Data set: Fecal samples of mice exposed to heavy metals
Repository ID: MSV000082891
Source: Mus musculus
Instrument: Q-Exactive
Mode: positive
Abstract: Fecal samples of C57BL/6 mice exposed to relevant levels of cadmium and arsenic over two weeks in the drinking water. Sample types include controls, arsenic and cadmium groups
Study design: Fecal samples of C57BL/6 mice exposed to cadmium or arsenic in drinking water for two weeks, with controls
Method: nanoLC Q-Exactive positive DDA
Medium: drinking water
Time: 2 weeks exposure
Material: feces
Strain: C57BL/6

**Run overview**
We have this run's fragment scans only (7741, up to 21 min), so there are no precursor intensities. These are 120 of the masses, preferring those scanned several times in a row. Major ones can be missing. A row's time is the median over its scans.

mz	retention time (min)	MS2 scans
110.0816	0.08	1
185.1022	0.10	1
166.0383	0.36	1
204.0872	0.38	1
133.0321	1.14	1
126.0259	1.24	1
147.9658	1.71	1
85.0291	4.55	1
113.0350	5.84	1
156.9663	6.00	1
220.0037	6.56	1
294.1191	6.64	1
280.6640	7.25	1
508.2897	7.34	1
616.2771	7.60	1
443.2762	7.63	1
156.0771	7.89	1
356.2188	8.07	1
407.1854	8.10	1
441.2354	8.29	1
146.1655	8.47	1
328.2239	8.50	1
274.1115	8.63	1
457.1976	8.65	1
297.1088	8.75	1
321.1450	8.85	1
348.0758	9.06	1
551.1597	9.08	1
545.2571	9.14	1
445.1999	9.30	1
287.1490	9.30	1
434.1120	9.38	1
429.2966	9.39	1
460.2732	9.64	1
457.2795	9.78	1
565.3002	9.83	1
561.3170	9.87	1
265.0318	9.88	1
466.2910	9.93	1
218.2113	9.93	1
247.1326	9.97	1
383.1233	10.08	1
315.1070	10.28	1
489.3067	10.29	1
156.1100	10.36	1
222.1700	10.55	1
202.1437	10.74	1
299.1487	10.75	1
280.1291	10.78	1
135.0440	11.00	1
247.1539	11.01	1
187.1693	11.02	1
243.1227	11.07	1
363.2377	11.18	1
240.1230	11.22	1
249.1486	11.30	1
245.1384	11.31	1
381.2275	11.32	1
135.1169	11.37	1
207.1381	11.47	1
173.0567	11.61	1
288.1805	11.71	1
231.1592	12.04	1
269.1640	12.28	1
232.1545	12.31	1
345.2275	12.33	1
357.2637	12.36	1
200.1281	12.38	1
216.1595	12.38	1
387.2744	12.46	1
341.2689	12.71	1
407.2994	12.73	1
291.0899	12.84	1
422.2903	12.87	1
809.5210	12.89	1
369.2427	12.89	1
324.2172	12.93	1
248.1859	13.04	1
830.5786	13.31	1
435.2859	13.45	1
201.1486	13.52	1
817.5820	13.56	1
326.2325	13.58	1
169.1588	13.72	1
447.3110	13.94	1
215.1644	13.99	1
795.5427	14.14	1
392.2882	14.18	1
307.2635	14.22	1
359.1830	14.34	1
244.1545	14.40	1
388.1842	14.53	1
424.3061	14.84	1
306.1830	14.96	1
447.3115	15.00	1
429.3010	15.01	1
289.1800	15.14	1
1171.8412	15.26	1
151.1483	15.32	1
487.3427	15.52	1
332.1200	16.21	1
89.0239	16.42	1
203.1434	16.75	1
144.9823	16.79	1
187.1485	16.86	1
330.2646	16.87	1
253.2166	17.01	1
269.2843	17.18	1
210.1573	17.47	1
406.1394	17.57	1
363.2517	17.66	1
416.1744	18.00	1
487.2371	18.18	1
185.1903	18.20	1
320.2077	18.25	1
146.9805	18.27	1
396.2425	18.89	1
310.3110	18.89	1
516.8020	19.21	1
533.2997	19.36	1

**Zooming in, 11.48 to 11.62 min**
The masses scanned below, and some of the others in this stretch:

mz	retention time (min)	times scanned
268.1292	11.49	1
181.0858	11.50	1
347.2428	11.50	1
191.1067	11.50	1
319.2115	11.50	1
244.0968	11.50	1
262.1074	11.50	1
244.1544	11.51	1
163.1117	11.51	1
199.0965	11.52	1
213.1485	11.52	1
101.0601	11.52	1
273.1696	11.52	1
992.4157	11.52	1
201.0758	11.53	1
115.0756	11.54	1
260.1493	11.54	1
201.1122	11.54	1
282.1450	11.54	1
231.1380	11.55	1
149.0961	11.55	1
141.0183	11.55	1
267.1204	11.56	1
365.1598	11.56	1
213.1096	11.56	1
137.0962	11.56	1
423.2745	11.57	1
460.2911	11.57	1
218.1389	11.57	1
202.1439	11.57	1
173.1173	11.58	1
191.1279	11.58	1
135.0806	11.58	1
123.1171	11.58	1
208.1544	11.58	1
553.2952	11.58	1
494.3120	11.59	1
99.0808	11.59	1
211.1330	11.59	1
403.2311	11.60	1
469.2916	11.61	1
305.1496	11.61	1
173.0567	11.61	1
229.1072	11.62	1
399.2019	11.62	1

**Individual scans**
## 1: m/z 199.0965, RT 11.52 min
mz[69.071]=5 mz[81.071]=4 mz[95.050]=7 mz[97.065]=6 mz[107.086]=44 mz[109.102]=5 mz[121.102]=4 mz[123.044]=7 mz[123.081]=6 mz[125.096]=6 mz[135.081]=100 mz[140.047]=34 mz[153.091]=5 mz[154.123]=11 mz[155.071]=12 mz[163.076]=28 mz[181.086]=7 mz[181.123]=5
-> Likely formula C10H14O4 ([M+H]+, ion C10H15O4+). Estimated probability 0.90.
Assigned peaks: 181.086 C10H13O3+ (loss of H2O) | 163.076 C10H11O2+ (loss of 2 H2O) | 155.071 C8H11O3+ (loss of C2H4O) | 153.091 C9H13O2+ (loss of CH2O2) | 140.047 C7H8O3+• | 135.081 C9H11O+ (loss of CH2O2 + H2O) | 125.096 C8H13O+ (loss of C2H2O3) | 123.081 C8H11O+ (loss of C2H4O3) | 123.044 C7H7O2+ (loss of C3H8O2) | 121.102 C9H13+ (loss of CH2O4) | 109.102 C8H13+ (loss of C2H2O4) | 107.086 C8H11+ (loss of C2H4O4) | 97.065 C6H9O+ | 95.050 C6H7O+ | 81.071 C6H9+ | 69.071 C5H9+

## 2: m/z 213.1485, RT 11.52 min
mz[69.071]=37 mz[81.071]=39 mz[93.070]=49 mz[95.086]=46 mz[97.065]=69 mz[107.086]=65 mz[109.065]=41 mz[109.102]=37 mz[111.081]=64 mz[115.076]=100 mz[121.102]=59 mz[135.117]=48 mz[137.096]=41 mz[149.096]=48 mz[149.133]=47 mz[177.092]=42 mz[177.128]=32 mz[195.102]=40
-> Likely formula C12H20O3 ([M+H]+, ion C12H21O3+). Estimated probability 0.89.
Assigned peaks: 177.128 C12H17O+ (loss of 2 H2O) | 149.133 C11H17+ (loss of CH2O2 + H2O) | 149.096 C10H13O+ | 137.096 C9H13O+ (loss of C3H8O2) | 135.117 C10H15+ (loss of C2H6O3) | 121.102 C9H13+ (loss of C3H8O3) | 115.076 C6H11O2+ (loss of C6H10O) | 111.081 C7H11O+ | 109.102 C8H13+ | 109.065 C7H9O+ | 107.086 C8H11+ | 97.065 C6H9O+ | 95.086 C7H11+ | 93.070 C7H9+ | 81.071 C6H9+ | 69.071 C5H9+

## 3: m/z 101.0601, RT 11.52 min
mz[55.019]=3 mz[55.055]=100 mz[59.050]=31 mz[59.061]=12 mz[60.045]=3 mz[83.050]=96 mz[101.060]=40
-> Likely formula C5H8O2 ([M+H]+, ion C5H9O2+). Estimated probability 0.96. Likely class: Lactones.
Assigned peaks: 101.060 C5H9O2+ (precursor) | 83.050 C5H7O+ (loss of H2O) | 59.050 C3H7O+ (loss of C2H2O) | 55.055 C4H7+ (loss of CH2O2)
Ranked candidates for C5H8O2 [M+H]+: 5-valerolactone, O=C1CCCCO1 (0.47) | pent-2-enoic acid, CCC=CC(=O)O (0.09) | 4-ethyloxetan-2-one, CCC1CC(=O)O1 (0.05) | other (0.39)

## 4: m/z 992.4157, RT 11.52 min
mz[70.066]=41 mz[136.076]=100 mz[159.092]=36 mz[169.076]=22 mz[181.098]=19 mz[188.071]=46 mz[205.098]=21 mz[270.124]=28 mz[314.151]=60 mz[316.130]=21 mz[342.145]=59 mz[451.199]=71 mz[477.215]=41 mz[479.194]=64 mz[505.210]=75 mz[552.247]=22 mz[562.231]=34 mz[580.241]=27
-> Level 3: C50H57N9O13 | [M+H]+ | Legumenin or isomer | CC(C)C1NC(=O)C2NC(=O)C(Cc3ccc(O)cc3)NC(=O)C3CCCN3C(=O)C3CC(Oc4ccc(cc4)CC(NC1=O)C(=O)NC(C(C)O)C(=O)NC(C(=O)O)Cc1cn2c2ccccc12)C(=O)N3.
Assigned peaks: 314.151 C17H20N3O3+ | 270.124 C15H16N3O2+ | 205.098 C11H13N2O2+ | 188.071 C11H10NO2+ | 181.098 C9H13N2O2+ | 169.076 C11H9N2+ | 159.092 C10H11N2+ | 136.076 C8H10NO+ | 70.066 C4H8N+

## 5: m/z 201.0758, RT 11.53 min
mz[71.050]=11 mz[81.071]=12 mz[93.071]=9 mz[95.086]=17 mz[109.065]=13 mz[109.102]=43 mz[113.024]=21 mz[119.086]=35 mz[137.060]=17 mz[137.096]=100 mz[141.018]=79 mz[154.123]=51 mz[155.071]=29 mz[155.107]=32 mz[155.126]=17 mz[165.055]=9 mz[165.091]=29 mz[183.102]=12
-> Tentative composition C9H13O5+.

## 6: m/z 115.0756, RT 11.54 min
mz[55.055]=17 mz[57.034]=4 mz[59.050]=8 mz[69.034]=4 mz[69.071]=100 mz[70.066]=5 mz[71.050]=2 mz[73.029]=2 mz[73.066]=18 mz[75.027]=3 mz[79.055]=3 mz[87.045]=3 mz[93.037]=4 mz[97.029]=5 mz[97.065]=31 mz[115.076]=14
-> The ion is C6H11O2+. Estimated probability 1.00. Likely class: Lactones.
Assigned peaks: 115.076 C6H11O2+ (precursor) | 97.065 C6H9O+ (loss of H2O) | 73.066 C4H9O+ (loss of C2H2O) | 69.071 C5H9+ (loss of CH2O2) | 59.050 C3H7O+ (loss of C3H4O) | 57.034 C3H5O+ (loss of C3H6O) | 55.055 C4H7+ (loss of C2H4O2)

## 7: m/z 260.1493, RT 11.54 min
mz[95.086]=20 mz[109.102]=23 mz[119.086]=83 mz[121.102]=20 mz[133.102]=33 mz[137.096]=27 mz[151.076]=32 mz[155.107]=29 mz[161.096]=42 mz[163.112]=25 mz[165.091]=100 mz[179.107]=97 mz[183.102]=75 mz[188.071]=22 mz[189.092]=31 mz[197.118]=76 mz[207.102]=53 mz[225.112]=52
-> The ion is C12H22NO5+. Estimated probability 1.00.
Assigned peaks: 225.112 C12H17O4+ (loss of H2O + NH3) | 207.102 C12H15O3+ (loss of 2 H2O + NH3) | 197.118 C11H17O3+ (loss of CH5NO2) | 189.092 C12H13O2+ | 183.102 C10H15O3+ (loss of C2H7NO2) | 179.107 C11H15O2+ | 165.091 C10H13O2+ | 163.112 C11H15O+ | 161.096 C11H13O+ | 155.107 C9H15O2+ | 151.076 C9H11O2+ | 137.096 C9H13O+ | 133.102 C10H13+ | 121.102 C9H13+ | 119.086 C9H11+ | 109.102 C8H13+ | 95.086 C7H11+

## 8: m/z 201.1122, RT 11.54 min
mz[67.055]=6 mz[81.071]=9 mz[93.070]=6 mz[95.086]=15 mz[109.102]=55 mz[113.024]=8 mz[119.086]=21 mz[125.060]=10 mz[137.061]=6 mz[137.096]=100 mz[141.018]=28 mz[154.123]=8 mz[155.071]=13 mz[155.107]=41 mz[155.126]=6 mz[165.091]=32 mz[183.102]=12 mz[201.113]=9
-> The ion is C10H17O4+. Estimated probability 1.00.
Assigned peaks: 201.113 C10H17O4+ (precursor) | 183.102 C10H15O3+ (loss of H2O) | 165.091 C10H13O2+ (loss of 2 H2O) | 155.107 C9H15O2+ (loss of CH2O2) | 155.071 C8H11O3+ (loss of C2H6O) | 137.096 C9H13O+ (loss of CH2O2 + H2O) | 137.061 C8H9O2+ | 125.060 C7H9O2+ (loss of C3H8O2) | 119.086 C9H11+ | 113.024 C5H5O3+ (loss of C5H12O) | 109.102 C8H13+ (loss of C2H4O4) | 95.086 C7H11+ | 93.070 C7H9+ | 81.071 C6H9+ | 67.055 C5H7+

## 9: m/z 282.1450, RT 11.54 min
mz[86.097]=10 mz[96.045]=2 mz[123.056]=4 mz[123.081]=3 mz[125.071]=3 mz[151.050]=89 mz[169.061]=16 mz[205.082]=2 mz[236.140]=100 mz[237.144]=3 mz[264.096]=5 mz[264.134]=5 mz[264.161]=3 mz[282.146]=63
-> Likely formula C13H19N3O4 ([M+H]+, ion C13H20N3O4+). Estimated probability 0.96. Likely class: Carboxylic acids and derivatives.
Assigned peaks: 282.146 C13H20N3O4+ (precursor) | 236.140 C12H18N3O2+ (loss of CH2O2) | 169.061 C7H9N2O3+ | 151.050 C7H7N2O2+ | 86.097 C5H12N+
Ranked candidates for C13H19N3O4 [M+H]+: CCC(C)C(NC(=O)c1cc(N)cc(N)c1O)C(=O)O (in silico) (0.12) | other (0.88)

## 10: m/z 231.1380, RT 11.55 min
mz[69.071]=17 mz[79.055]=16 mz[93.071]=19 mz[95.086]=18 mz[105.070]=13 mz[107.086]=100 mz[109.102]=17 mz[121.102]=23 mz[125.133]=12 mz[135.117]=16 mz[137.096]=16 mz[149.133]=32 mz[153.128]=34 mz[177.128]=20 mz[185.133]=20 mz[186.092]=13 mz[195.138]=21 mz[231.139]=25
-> The ion is C15H19O2+. Estimated probability 1.00.
Assigned peaks: 231.139 C15H19O2+ (precursor) | 185.133 C14H17+ (loss of CH2O2) | 177.128 C12H17O+ (loss of C3H2O) | 149.133 C11H17+ (loss of C4H2O2) | 137.096 C9H13O+ (loss of C6H6O) | 135.117 C10H15+ (loss of C5H4O2) | 121.102 C9H13+ | 109.102 C8H13+ | 107.086 C8H11+ | 105.070 C8H9+ | 95.086 C7H11+ | 93.071 C7H9+ | 79.055 C6H7+ | 69.071 C5H9+

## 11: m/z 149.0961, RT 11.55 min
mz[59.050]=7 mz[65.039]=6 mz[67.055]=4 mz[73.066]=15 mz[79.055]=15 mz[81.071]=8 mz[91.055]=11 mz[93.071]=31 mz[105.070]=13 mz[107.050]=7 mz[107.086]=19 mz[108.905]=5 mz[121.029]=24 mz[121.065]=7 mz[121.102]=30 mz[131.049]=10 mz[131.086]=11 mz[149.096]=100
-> The ion is C10H13O+. Estimated probability 1.00.
Assigned peaks: 149.096 C10H13O+ (precursor) | 131.086 C10H11+ (loss of H2O) | 121.102 C9H13+ (loss of CO) | 121.065 C8H9O+ (loss of C2H4) | 107.086 C8H11+ (loss of C2H2O) | 107.050 C7H7O+ (loss of C3H6) | 105.070 C8H9+ (loss of C2H4O) | 93.071 C7H9+ (loss of C3H4O) | 91.055 C7H7+ (loss of C3H6O) | 81.071 C6H9+ (loss of C4H4O) | 79.055 C6H7+ (loss of C4H6O) | 73.066 C4H9O+ (loss of C6H4) | 67.055 C5H7+ (loss of C5H6O) | 65.039 C5H5+ (loss of C5H8O) | 59.050 C3H7O+ (loss of C7H6)
Ranked candidates for C10H14O2 [M+H-H2O]+: Perillic acid, C=C(C)C1CC=C(C(=O)O)CC1 (0.46) | other (0.54)

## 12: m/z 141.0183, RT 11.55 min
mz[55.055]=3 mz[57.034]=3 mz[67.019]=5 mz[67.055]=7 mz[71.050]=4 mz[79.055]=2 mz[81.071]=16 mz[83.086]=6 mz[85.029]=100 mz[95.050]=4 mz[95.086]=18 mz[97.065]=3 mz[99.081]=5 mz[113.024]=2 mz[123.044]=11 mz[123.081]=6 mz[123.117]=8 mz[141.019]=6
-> Likely formula C6H4O4 ([M+H]+, ion C6H5O4+). Estimated probability 0.79.
Assigned peaks: 141.019 C6H5O4+ (precursor) | 85.029 C4H5O2+ (loss of C2O2) | 67.019 C4H3O+ (loss of C2H2O3)

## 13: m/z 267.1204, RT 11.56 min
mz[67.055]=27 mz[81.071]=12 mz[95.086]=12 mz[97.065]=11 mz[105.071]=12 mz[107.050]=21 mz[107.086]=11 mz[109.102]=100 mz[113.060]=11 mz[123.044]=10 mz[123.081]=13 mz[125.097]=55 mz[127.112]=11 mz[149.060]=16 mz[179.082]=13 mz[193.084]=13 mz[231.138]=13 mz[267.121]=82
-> The ion is C12H20NaO5+. Another ion of the same compound would help confirm this. Estimated probability 0.93.
Assigned peaks: 267.121 C12H20NaO5+ (precursor) | 193.084 C9H14NaO3+ (loss of C3H6O2) | 149.060 C9H9O2+ | 127.112 C8H15O+ | 125.097 C8H13O+ | 123.081 C8H11O+ | 123.044 C7H7O2+ | 113.060 C6H9O2+ | 109.102 C8H13+ | 107.086 C8H11+ | 107.050 C7H7O+ | 105.071 C8H9+ | 97.065 C6H9O+ | 95.086 C7H11+ | 81.071 C6H9+ | 67.055 C5H7+

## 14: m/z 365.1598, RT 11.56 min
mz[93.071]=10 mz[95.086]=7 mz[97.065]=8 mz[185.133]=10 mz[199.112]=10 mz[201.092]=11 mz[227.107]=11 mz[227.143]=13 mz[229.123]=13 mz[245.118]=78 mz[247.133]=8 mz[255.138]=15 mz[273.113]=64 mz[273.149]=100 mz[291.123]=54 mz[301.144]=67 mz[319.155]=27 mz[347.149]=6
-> Likely formula C19H24O7 ([M+H]+, ion C19H25O7+). Estimated probability 0.87.
Assigned peaks: 347.149 C19H23O6+ (loss of H2O) | 319.155 C18H23O5+ (loss of CH2O2) | 301.144 C18H21O4+ (loss of CH2O2 + H2O) | 291.123 C16H19O5+ (loss of C3H6O2) | 273.149 C17H21O3+ (loss of C2H4O4) | 273.113 C16H17O4+ (loss of C3H8O3) | 255.138 C17H19O2+ | 247.133 C15H19O3+ | 245.118 C15H17O3+ | 229.123 C15H17O2+ | 227.143 C16H19O+ | 227.107 C15H15O2+ | 201.092 C13H13O2+ | 199.112 C14H15O+ | 185.133 C14H17+ | 97.065 C6H9O+ | 95.086 C7H11+ | 93.071 C7H9+

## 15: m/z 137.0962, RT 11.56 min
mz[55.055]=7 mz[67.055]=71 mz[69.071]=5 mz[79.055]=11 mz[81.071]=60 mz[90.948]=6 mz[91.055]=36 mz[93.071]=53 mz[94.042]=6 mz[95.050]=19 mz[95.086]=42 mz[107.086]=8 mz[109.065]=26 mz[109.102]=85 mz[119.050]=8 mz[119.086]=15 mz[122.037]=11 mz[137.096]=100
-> The ion is C9H13O+. Estimated probability 1.00.
Assigned peaks: 137.096 C9H13O+ (precursor) | 119.086 C9H11+ (loss of H2O) | 109.102 C8H13+ (loss of CO) | 109.065 C7H9O+ (loss of C2H4) | 107.086 C8H11+ (loss of CH2O) | 95.086 C7H11+ (loss of C2H2O) | 95.050 C6H7O+ (loss of C3H6) | 93.071 C7H9+ (loss of C2H4O) | 91.055 C7H7+ (loss of C2H6O) | 81.071 C6H9+ (loss of C3H4O) | 79.055 C6H7+ (loss of C3H6O) | 69.071 C5H9+ (loss of C4H4O) | 67.055 C5H7+ (loss of C4H6O) | 55.055 C4H7+ (loss of C5H6O)

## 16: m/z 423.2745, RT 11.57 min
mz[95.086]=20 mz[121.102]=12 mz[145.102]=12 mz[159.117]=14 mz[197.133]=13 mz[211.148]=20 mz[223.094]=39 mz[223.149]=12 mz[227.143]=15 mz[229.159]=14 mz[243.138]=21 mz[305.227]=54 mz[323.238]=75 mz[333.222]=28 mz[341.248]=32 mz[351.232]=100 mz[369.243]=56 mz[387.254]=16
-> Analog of 3a-7,12-diketo-cholanic-acid (CC(CCC(=O)O)C1CCC2C3C(=O)CC4CC(O)CCC4(C)C3CC(=O)C12C); mass difference +18.0106, +H2O. Ion formula C24H39O6+. Suggests water added: a hydrated form, or a less dehydrated ion of the same compound. The formula is firmer than the structure.
Assigned peaks: 387.254 C24H35O4+ (loss of 2 H2O) | 369.243 C24H33O3+ (loss of 3 H2O) | 351.232 C24H31O2+ | 341.248 C23H33O2+ | 333.222 C24H29O+ | 323.238 C23H31O+ | 305.227 C23H29+ | 229.159 C16H21O+ | 227.143 C16H19O+ | 223.149 C17H19+ | 211.148 C16H19+ | 197.133 C15H17+ | 159.117 C12H15+ | 145.102 C11H13+ | 121.102 C9H13+ | 95.086 C7H11+

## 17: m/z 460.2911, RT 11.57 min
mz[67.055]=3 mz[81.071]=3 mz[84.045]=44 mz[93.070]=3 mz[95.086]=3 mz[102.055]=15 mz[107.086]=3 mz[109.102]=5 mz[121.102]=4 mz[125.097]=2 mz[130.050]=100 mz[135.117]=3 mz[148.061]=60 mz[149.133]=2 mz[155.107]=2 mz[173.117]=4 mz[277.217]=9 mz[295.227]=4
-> Likely formula C23H41NO8 ([M+H]+, ion C23H42NO8+). Estimated probability 0.95. Likely class: Carboxylic acids and derivatives.
Assigned peaks: 277.217 C18H29O2+ | 148.061 C5H10NO4+ | 130.050 C5H8NO3+ | 109.102 C8H13+ | 102.055 C4H8NO2+ | 84.045 C4H6NO+

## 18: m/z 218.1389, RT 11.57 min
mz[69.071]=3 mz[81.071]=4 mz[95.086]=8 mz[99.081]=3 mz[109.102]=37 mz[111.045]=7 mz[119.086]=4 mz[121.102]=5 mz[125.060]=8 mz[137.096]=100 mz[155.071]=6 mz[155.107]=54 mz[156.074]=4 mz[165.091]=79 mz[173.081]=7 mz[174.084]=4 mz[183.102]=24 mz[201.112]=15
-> The ion is C10H20NO4+. Estimated probability 1.00.
Assigned peaks: 201.112 C10H17O4+ (loss of NH3) | 183.102 C10H15O3+ (loss of H2O + NH3) | 173.081 C8H13O4+ (loss of C2H7N) | 165.091 C10H13O2+ (loss of 2 H2O + NH3) | 155.107 C9H15O2+ (loss of CH5NO2) | 155.071 C8H11O3+ | 137.096 C9H13O+ | 125.060 C7H9O2+ | 121.102 C9H13+ | 119.086 C9H11+ | 111.045 C6H7O2+ | 109.102 C8H13+ | 95.086 C7H11+ | 81.071 C6H9+

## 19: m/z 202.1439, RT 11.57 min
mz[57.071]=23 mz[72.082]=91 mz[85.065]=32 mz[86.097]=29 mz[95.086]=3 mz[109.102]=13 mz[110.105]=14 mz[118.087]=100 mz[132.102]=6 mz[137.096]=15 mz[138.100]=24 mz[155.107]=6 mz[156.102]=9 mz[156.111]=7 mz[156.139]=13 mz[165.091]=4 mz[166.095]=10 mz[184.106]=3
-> Likely formula C10H19NO3 ([M+H]+, ion C10H20NO3+). Estimated probability 0.98. Likely class: Carboxylic acids and derivatives.
Assigned peaks: 156.139 C9H18NO+ (loss of CH2O2) | 156.102 C8H14NO2+ (loss of C2H6O) | 155.107 C9H15O2+ (loss of CH5NO) | 137.096 C9H13O+ | 132.102 C6H14NO2+ (loss of C4H6O) | 118.087 C5H12NO2+ (loss of C5H8O) | 109.102 C8H13+ (loss of C2H7NO3) | 86.097 C5H12N+ | 85.065 C5H9O+ | 72.082 C4H10N+ | 57.071 C4H9+

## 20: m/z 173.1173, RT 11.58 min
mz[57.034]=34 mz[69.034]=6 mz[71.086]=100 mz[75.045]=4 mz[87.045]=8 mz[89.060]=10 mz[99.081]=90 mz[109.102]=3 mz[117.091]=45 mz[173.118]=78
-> The ion is C9H17O3+. Possibly formed in the source. Estimated probability 1.00.
Assigned peaks: 173.118 C9H17O3+ (precursor) | 117.091 C6H13O2+ (loss of C3H4O) | 99.081 C6H11O+ (loss of C3H6O2) | 89.060 C4H9O2+ (loss of C5H8O) | 87.045 C4H7O2+ (loss of C5H10O) | 71.086 C5H11+ | 69.034 C4H5O+ | 57.034 C3H5O+

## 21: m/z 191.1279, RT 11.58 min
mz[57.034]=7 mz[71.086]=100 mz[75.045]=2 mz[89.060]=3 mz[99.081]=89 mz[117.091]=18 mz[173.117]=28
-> Likely formula C9H18O4 ([M+H]+, ion C9H19O4+). Estimated probability 0.99.
Assigned peaks: 173.117 C9H17O3+ (loss of H2O) | 117.091 C6H13O2+ (loss of C3H6O2) | 99.081 C6H11O+ (loss of C3H8O3) | 71.086 C5H11+ | 57.034 C3H5O+
Ranked candidates for C9H18O4 [M+H]+: [(2R)-2,3-dihydroxypropyl] hexanoate, CCCCCC(=O)OCC(O)CO (0.49) | other (0.51)

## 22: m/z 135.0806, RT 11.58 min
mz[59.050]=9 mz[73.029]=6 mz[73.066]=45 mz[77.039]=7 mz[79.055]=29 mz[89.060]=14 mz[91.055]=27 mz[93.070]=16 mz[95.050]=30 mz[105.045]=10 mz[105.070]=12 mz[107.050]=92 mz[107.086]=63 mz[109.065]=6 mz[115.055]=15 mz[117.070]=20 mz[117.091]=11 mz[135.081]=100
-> The ion is C9H11O+. Estimated probability 1.00.
Assigned peaks: 135.081 C9H11O+ (precursor) | 117.070 C9H9+ (loss of H2O) | 109.065 C7H9O+ (loss of C2H2) | 107.086 C8H11+ (loss of CO) | 107.050 C7H7O+ (loss of C2H4) | 105.070 C8H9+ (loss of CH2O) | 95.050 C6H7O+ (loss of C3H4) | 93.070 C7H9+ (loss of C2H2O) | 91.055 C7H7+ (loss of C2H4O) | 79.055 C6H7+ (loss of C3H4O) | 77.039 C6H5+ (loss of C3H6O) | 59.050 C3H7O+ (loss of C6H4)

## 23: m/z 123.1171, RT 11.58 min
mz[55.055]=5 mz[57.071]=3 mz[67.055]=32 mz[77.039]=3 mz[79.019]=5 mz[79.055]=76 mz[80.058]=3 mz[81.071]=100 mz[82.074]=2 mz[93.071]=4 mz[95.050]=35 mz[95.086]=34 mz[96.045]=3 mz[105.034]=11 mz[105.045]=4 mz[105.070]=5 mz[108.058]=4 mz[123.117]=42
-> The ion is C9H15+. Estimated probability 1.00.
Assigned peaks: 123.117 C9H15+ (precursor) | 95.086 C7H11+ (loss of C2H4) | 93.071 C7H9+ (loss of C2H6) | 81.071 C6H9+ (loss of C3H6) | 79.055 C6H7+ (loss of C3H8) | 67.055 C5H7+ (loss of C4H8) | 55.055 C4H7+ (loss of C5H8)

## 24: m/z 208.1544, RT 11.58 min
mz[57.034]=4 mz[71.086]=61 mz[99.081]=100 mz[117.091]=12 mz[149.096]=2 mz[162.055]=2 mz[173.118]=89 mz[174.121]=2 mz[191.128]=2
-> Comes out with scan 21, and together they fit one molecule, C9H18O4, as [M+H]+ there and [M+NH4]+ here. [M+NH4]+ of C9H18O4; best candidate, uncertain: [(2R)-2,3-dihydroxypropyl] hexanoate, CCCCCC(=O)OCC(O)CO. Estimated probability 0.53. Likely class: Glycerolipids.
Assigned peaks: 173.118 C9H17O3+ (loss of H2O + NH3) | 117.091 C6H13O2+ (loss of C3H9NO2) | 99.081 C6H11O+ | 71.086 C5H11+
Ranked candidates for C9H18O4 [M+NH4]+: [(2R)-2,3-dihydroxypropyl] hexanoate, CCCCCC(=O)OCC(O)CO (0.53) | other (0.47)

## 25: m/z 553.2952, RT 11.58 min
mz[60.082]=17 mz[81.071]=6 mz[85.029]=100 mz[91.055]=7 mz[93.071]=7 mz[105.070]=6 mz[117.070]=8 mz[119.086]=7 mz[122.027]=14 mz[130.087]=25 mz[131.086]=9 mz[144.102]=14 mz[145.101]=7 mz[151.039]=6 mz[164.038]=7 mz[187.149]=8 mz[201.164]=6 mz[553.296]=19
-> By mass alone: 145.101 C11H13+, 131.086 C10H11+, 119.086 C9H11+, 117.070 C9H9+, 105.070 C8H9+, 93.071 C7H9+, 91.055 C7H7+, 85.029 C4H5O2+, 81.071 C6H9+, 60.082 C3H10N+. Formula candidates: C28H45N2O7S+, score 0.11. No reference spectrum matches.

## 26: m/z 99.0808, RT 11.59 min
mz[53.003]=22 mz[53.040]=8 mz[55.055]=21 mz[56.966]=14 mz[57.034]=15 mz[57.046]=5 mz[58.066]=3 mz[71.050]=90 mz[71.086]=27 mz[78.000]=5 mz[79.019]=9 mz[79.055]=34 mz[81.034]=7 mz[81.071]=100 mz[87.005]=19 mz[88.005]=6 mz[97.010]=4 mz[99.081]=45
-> The ion is C6H11O+. Estimated probability 1.00. Likely class: Organooxygen compounds.
Assigned peaks: 99.081 C6H11O+ (precursor) | 81.071 C6H9+ (loss of H2O) | 71.086 C5H11+ (loss of CO) | 71.050 C4H7O+ (loss of C2H4) | 57.034 C3H5O+ (loss of C3H6) | 55.055 C4H7+ (loss of C2H4O) | 53.040 C4H5+ (loss of C2H6O)

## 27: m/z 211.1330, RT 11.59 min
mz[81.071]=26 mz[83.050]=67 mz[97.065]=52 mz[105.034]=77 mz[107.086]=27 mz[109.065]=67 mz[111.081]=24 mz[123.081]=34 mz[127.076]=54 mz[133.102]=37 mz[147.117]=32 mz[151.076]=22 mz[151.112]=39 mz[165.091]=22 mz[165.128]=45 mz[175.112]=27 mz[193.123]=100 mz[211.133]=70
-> Likely formula C12H18O3 ([M+H]+, ion C12H19O3+). Estimated probability 0.74.
Assigned peaks: 211.133 C12H19O3+ (precursor) | 193.123 C12H17O2+ (loss of H2O) | 175.112 C12H15O+ (loss of 2 H2O) | 165.128 C11H17O+ (loss of CH2O2) | 165.091 C10H13O2+ (loss of C2H6O) | 151.112 C10H15O+ (loss of C2H4O2) | 151.076 C9H11O2+ (loss of C3H8O) | 147.117 C11H15+ (loss of CH2O2 + H2O) | 133.102 C10H13+ (loss of C2H6O3) | 127.076 C7H11O2+ (loss of C5H8O) | 123.081 C8H11O+ (loss of C4H8O2) | 111.081 C7H11O+ | 109.065 C7H9O+ | 107.086 C8H11+ | 105.034 C7H5O+ | 97.065 C6H9O+ | 83.050 C5H7O+ | 81.071 C6H9+

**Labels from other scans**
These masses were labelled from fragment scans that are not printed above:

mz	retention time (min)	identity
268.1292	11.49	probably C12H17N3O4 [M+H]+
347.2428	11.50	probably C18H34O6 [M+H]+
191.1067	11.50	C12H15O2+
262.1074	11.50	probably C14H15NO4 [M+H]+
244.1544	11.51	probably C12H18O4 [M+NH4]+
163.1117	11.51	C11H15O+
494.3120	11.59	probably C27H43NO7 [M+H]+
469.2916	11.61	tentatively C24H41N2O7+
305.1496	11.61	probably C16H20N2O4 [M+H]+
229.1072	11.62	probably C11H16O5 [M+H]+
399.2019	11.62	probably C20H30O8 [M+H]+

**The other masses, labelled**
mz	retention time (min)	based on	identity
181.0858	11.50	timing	probably [M+H-H2O]+ of the molecule that gives 199.0965 (C10H14O4)
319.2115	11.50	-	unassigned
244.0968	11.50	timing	probably [M+H-H2O]+ of the molecule that gives 262.1074 (C14H15NO4)
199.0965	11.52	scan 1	probably C10H14O4 [M+H]+
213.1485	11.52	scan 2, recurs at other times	probably C12H20O3 [M+H]+ (perhaps background, or a peak's tail)
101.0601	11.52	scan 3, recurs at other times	probably C5H8O2 [M+H]+ (perhaps background, or a peak's tail)
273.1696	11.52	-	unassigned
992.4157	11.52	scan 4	tentatively Legumenin or an isomer, C50H57N9O13 [M+H]+
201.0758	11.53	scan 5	tentatively C9H13O5+
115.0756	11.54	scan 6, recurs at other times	C6H11O2+ (perhaps background, or a peak's tail)
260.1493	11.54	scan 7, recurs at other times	C12H22NO5+ (perhaps background, or a peak's tail)
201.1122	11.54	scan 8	C10H17O4+
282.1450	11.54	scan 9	probably C13H19N3O4 [M+H]+
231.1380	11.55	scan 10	C15H19O2+
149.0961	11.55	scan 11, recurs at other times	C10H13O+ (perhaps background, or a peak's tail)
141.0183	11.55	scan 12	probably C6H4O4 [M+H]+
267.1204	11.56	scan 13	probably C12H20NaO5+
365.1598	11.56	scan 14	probably C19H24O7 [M+H]+
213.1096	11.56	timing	probably [M+Na]+ of the molecule that gives 208.1544 (tentatively [(2R)-2,3-dihydroxypropyl] hexanoate)
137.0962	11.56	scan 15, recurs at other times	C9H13O+ (perhaps background, or a peak's tail)
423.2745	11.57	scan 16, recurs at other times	C24H39O6+ (perhaps background, or a peak's tail)
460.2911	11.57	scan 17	probably C23H41NO8 [M+H]+
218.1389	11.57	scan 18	C10H20NO4+
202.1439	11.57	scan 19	probably C10H19NO3 [M+H]+
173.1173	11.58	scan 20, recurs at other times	C9H17O3+ (perhaps background, or a peak's tail)
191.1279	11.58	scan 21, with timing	probably [M+H]+ of the molecule that gives 208.1544 (tentatively [(2R)-2,3-dihydroxypropyl] hexanoate)
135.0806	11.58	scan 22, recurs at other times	C9H11O+ (perhaps background, or a peak's tail)
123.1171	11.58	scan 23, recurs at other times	C9H15+ (perhaps background, or a peak's tail)
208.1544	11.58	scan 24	tentatively [(2R)-2,3-dihydroxypropyl] hexanoate, C9H18O4 [M+NH4]+
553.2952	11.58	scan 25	unassigned
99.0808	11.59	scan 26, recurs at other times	C6H11O+ (perhaps background, or a peak's tail)
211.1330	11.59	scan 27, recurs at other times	probably C12H18O3 [M+H]+ (perhaps background, or a peak's tail)
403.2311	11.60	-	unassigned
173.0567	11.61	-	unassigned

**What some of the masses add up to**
- At 11.50 min, 2 masses probably come from one molecule, C14H15NO4: 262.1074 [M+H]+ and 244.0968 [M+H-H2O]+.
- At 11.52 min, 2 masses probably come from one molecule, C10H14O4: 199.0965 [M+H]+ and 181.0858 [M+H-H2O]+.
- At 11.58 min, 3 masses probably come from one molecule, tentatively [(2R)-2,3-dihydroxypropyl] hexanoate (C9H18O4): 208.1544 [M+NH4]+, 191.1279 [M+H]+ and 213.1096 [M+Na]+.